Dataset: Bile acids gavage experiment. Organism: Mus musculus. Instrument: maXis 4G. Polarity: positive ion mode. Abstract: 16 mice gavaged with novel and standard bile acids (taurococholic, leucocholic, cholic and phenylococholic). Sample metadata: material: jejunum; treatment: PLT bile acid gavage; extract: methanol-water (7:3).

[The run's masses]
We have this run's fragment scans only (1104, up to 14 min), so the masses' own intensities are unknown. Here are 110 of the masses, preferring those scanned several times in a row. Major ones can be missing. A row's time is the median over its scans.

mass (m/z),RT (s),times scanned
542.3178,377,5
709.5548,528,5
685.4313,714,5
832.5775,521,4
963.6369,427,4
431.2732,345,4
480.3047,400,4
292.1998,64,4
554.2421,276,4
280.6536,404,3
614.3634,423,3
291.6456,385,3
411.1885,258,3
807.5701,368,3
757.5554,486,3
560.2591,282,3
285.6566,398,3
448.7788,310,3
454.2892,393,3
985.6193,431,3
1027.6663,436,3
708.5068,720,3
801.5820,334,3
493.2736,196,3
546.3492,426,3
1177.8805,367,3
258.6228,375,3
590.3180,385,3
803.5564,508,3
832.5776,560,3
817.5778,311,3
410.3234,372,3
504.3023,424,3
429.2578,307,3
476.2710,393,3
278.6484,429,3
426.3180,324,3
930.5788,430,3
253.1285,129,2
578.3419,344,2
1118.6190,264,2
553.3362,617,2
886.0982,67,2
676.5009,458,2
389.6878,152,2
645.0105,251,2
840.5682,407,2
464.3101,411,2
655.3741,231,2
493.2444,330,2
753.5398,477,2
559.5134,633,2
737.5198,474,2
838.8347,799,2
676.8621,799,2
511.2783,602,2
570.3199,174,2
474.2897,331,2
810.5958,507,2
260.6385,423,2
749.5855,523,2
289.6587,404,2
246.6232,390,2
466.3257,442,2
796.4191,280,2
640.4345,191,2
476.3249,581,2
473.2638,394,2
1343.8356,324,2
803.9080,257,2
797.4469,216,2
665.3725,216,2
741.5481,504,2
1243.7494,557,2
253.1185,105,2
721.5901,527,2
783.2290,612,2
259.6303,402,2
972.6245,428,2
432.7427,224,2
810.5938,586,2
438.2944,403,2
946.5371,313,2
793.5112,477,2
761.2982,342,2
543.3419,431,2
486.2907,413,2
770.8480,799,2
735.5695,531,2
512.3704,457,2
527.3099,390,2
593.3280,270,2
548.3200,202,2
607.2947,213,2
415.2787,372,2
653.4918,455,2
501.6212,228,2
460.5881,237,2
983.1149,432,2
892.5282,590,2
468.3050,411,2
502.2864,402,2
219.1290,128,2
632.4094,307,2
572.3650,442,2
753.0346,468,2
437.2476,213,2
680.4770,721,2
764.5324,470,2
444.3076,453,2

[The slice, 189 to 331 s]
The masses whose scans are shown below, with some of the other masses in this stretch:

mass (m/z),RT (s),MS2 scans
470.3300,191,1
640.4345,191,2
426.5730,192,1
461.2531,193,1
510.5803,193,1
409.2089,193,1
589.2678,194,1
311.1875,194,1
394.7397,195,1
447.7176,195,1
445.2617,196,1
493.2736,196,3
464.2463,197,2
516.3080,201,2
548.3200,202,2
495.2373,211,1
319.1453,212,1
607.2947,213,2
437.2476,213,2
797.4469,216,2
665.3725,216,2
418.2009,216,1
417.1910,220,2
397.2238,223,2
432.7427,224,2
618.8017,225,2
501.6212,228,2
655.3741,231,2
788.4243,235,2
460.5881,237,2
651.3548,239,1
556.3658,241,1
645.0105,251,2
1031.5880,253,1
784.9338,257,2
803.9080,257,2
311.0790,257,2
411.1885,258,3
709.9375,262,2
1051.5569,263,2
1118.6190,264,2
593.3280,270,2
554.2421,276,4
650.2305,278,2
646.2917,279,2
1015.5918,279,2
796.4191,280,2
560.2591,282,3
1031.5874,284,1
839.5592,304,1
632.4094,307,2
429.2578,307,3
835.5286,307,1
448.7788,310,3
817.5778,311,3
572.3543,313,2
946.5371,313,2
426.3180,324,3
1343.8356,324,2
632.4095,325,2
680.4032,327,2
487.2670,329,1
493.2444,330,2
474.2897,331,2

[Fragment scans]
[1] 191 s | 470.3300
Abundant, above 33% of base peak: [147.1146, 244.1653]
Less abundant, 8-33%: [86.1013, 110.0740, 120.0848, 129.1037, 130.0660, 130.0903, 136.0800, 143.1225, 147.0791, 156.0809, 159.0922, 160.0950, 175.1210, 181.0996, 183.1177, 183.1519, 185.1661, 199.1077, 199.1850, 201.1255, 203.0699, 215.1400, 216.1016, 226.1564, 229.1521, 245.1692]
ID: By mass alone: 159.0922 C10H11N2+, 156.0809 C11H10N+, 130.0660 C9H8N+. No formula scored well. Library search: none.

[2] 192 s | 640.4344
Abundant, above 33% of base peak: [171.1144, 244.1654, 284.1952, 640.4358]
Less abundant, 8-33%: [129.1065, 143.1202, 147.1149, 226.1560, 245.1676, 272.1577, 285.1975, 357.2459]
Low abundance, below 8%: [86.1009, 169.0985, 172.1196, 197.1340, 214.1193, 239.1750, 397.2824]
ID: C31H58N7O7+; most likely C31H57N7O7 as [M+H]+. No structure assigned.
Peak assignments:
  169.0985: C8H13N2O2+
  171.1144: C8H15N2O2+
  197.1340: C15H17+
  214.1193: C9H16N3O3+
  226.1560: C11H20N3O2+
  272.1577: C7H22N5O6+
  284.1952: C9H26N5O5+
  357.2459: C12H33N6O6+
  397.2824: C20H37N4O4+
  640.4358: precursor

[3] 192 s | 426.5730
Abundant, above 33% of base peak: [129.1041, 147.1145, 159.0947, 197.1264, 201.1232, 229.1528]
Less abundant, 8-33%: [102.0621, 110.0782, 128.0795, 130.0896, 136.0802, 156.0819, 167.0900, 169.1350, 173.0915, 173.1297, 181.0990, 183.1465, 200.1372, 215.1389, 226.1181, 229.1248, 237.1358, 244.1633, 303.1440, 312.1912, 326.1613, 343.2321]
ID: By mass alone: 173.1297 C8H17N2O2+, 169.1350 C9H17N2O+, 156.0819 C11H10N+. No formula scored well. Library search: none.

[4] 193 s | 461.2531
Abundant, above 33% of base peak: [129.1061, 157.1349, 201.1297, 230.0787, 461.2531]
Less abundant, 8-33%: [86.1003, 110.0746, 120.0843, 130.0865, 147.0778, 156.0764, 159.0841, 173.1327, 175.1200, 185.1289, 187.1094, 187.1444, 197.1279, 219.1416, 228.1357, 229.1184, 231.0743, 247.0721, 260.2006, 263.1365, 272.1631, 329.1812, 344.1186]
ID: By mass alone: 173.1327 C13H17+, 157.1349 C8H17N2O+. No formula scored well. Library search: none.

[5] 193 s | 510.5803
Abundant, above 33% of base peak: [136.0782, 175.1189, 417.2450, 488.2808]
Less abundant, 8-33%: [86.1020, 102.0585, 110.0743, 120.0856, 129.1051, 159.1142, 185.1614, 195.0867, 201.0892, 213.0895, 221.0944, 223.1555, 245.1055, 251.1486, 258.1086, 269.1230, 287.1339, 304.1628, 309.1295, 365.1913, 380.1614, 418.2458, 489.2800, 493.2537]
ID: No formula scored well. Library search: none.

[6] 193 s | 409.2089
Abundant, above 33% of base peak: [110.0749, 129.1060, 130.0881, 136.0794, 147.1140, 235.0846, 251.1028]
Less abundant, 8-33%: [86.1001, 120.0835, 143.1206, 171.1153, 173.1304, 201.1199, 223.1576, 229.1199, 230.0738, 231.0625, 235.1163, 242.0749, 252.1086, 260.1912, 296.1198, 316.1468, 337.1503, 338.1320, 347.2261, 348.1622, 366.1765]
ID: Ion formula probably C24H29N2O4+. Some main peaks are unassigned, so the spectrum may be mixed.

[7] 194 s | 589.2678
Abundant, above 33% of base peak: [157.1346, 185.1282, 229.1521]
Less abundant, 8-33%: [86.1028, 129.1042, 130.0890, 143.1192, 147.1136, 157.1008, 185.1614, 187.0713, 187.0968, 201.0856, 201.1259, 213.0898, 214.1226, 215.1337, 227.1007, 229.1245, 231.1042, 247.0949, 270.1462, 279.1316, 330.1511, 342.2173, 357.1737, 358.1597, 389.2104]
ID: By mass alone: 157.1346 C8H17N2O+, 147.1136 C6H15N2O2+, 143.1192 C7H15N2O+. No formula scored well. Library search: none.

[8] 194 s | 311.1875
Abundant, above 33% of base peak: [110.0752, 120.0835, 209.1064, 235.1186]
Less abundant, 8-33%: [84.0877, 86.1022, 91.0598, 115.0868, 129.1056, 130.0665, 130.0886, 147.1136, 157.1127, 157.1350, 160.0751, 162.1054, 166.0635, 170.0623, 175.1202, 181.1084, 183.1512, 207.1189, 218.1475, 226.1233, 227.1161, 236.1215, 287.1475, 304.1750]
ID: By mass alone: 115.0868 C5H11N2O+. No formula scored well. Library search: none.

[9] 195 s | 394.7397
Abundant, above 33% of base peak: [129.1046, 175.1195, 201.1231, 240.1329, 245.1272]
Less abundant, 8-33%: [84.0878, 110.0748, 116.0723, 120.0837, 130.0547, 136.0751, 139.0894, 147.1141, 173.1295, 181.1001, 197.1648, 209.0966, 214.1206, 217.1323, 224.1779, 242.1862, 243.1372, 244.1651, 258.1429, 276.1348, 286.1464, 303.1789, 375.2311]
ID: By mass alone: 173.1295 C8H17N2O2+, 147.1141 C6H15N2O2+. No formula scored well. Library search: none.

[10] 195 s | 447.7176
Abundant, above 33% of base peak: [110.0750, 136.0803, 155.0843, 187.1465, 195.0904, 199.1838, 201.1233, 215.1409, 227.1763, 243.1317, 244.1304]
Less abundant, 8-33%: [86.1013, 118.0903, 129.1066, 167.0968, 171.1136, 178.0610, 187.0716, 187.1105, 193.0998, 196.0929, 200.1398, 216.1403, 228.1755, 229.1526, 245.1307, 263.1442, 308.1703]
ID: By mass alone: 171.1136 C8H15N2O2+. No formula scored well. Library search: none.

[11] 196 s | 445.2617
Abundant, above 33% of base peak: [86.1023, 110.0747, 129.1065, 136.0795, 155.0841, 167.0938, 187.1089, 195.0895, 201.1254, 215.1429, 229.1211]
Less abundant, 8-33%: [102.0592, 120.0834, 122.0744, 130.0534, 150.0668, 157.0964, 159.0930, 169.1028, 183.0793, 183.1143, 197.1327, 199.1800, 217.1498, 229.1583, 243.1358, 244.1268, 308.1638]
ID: Ion formula probably C20H37N4O7+. A better scan would help confirm this.

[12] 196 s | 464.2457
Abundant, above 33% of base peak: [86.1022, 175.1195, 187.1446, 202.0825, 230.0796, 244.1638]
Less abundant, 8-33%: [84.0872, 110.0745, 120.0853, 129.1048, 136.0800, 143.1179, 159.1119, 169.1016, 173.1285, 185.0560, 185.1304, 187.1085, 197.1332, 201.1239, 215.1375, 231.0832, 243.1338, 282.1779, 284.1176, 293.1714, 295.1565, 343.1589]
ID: By mass alone: 169.1016 C13H13+. No formula scored well. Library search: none.

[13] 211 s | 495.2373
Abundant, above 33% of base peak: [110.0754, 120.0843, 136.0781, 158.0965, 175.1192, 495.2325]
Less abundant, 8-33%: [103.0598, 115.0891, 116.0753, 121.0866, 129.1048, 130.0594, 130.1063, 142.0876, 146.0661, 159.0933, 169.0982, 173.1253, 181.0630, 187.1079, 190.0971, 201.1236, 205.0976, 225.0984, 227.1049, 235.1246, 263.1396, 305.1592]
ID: By mass alone: 169.0982 C8H13N2O2+, 142.0876 C7H12NO2+. No formula scored well. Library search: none.

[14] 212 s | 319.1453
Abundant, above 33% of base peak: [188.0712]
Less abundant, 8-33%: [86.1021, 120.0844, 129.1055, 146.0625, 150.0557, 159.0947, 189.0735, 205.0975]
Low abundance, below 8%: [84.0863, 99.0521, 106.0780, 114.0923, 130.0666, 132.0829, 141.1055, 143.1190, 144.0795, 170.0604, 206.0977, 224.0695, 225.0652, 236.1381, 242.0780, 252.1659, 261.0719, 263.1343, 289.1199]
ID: Tentative formulas, best first: C17H23N2O2S+, score 0.60. The first would be C17H22N2O2S as [M+H]+. Under C17H23N2O2S+: assigned ions: 206.0977 C15H12N+, 205.0975 C11H13N2O2+, 188.0712 C11H10NO2+, 170.0604 C11H8NO+, 150.0557 C8H8NO2+, 143.1190 C7H15N2O+, 130.0666 C9H8N+, 120.0844 C5H14NS+, 114.0923 C6H12NO+. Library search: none.

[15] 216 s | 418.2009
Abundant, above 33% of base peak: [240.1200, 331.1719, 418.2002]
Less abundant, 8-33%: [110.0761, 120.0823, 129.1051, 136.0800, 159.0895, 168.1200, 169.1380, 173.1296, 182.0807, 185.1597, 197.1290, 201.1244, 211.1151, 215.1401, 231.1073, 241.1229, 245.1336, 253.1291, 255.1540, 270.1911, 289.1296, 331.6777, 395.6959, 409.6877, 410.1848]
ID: By mass alone: 173.1296 C8H17N2O2+. No formula scored well. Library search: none.

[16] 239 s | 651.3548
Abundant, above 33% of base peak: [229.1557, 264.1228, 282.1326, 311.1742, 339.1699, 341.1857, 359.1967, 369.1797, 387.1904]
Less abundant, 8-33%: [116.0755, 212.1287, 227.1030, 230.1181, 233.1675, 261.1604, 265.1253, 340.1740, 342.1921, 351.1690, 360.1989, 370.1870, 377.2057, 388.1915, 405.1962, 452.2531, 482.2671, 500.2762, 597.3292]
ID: C32H51N4O10+; most likely C32H50N4O10 as [M+H]+. No structure assigned. Class: Carboxylic acids and derivatives.
Ranked candidates for C32H50N4O10 [M+H]+:
  CC(C)CC(NC(=O)C(Cc1ccccc1)NCC(=O)C(O)C(O)C(O)CO)C(=O)NC(CC(C)C)C(=O)N1CCCC1C(=O)O (in silico), p=0.18
  other, p=0.82
Peak assignments:
  212.1287: C11H18NO3+
  227.1030: C10H15N2O4+
  229.1557: C11H21N2O3+
  230.1181: C14H16NO2+
  261.1604: C15H21N2O2+
  264.1228: C12H16N4O3+•
  311.1742: C16H25NO5+•
  339.1699: C17H25NO6+•
  341.1857: C17H27NO6+•
  342.1921: C17H28NO6+
  359.1967: C20H27N2O4+
  370.1870: C18H28NO7+
  377.2057: C15H29N4O7+
  452.2531: C23H36N2O7+•
  482.2671: C29H38O6+•
  500.2762: C27H38N3O6+ (loss of C5H13NO4)
  597.3292: C32H45N4O7+ (loss of 3 H2O)

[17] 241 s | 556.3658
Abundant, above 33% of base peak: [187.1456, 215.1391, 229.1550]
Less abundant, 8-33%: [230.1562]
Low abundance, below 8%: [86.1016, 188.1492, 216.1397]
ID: C27H50N5O7+; most likely C27H49N5O7 as [M+H]+. No structure assigned. Class: Polypeptides.
Peak assignments:
  187.1456: C9H19N2O2+
  229.1550: C11H21N2O3+

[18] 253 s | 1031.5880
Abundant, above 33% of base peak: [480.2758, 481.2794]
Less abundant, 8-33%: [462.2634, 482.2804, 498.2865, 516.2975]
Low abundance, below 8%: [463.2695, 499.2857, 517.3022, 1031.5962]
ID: Ion formula C52H91N2O14S2+; adduct and structure open. Class: Steroids and steroid derivatives.

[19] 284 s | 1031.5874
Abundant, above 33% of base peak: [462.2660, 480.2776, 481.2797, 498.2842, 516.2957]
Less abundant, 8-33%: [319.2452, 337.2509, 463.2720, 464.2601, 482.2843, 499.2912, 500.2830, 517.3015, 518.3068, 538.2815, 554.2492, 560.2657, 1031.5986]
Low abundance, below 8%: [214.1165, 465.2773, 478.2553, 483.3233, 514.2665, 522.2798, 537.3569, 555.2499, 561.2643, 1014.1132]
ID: Ion formula C52H91N2O14S2+; adduct and structure open. Class: Steroids and steroid derivatives.
Peak assignments:
  337.2509: C19H33N2O3+
  462.2660: C29H36NO4+
  464.2601: C32H34NO2+
  478.2553: C36H32N+
  483.3233: C29H43N2O4+
  498.2842: C33H40NOS+
  500.2830: C32H38NO4+
  518.3068: C36H40NO2+
  1031.5986: precursor

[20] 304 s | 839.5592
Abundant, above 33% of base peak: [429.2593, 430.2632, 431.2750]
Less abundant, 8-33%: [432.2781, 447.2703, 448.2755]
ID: Ion formula C48H80NaO10+; adduct and structure open. Class: Steroids and steroid derivatives.
Peak assignments:
  429.2593: C33H33+
  431.2750: C33H35+
  447.2703: C33H35O+

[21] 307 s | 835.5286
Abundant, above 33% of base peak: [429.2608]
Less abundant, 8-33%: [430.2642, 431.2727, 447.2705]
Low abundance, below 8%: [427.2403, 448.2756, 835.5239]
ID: Ion formula C48H76NaO10+; adduct and structure open. Class: Steroids and steroid derivatives.
Peak assignments:
  429.2608: C33H33+
  447.2705: C33H35O+

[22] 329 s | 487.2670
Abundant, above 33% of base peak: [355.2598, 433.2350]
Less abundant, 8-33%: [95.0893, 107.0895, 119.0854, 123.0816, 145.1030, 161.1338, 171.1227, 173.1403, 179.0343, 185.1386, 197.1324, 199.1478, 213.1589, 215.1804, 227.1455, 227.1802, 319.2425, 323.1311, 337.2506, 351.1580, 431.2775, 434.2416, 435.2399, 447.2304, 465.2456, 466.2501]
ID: By mass alone: 173.1403 C7H17N4O+, 161.1338 C12H17+, 123.0816 C8H11O+. No formula scored well. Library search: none.

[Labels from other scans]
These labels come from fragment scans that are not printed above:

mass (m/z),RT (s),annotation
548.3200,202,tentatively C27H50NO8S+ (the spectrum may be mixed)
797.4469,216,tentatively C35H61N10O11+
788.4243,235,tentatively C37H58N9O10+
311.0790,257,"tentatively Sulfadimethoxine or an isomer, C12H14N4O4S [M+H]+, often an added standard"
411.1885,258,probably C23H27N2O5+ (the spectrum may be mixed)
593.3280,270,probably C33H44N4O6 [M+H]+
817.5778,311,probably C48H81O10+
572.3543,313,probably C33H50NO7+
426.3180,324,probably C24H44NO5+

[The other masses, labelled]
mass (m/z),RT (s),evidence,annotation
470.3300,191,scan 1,no label
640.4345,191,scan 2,probably C31H57N7O7 [M+H]+
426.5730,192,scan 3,no label
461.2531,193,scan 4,no label
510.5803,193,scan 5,no label
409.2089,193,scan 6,tentatively C24H29N2O4+ (the spectrum may be mixed)
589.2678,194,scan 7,no label
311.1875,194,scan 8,no label
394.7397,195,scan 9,no label
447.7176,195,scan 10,no label
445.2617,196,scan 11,tentatively C20H37N4O7+
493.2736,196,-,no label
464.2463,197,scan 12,no label
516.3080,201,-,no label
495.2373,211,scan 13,no label
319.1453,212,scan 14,no label
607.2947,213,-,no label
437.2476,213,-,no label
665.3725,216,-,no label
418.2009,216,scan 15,no label
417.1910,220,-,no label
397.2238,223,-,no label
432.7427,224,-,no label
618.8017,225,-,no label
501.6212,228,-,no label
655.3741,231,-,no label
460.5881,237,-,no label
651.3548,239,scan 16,probably C32H50N4O10 [M+H]+
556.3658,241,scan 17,probably C27H49N5O7 [M+H]+
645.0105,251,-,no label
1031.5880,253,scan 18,C52H91N2O14S2+
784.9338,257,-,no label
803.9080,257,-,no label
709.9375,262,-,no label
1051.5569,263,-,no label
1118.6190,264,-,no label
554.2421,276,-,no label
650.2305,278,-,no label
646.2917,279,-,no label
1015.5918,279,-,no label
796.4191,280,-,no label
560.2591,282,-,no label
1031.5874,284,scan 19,C52H91N2O14S2+
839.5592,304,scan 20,C48H80NaO10+
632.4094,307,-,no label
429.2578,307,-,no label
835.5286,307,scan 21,C48H76NaO10+
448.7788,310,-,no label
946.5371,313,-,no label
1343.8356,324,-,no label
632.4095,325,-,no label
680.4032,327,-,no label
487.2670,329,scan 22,no label
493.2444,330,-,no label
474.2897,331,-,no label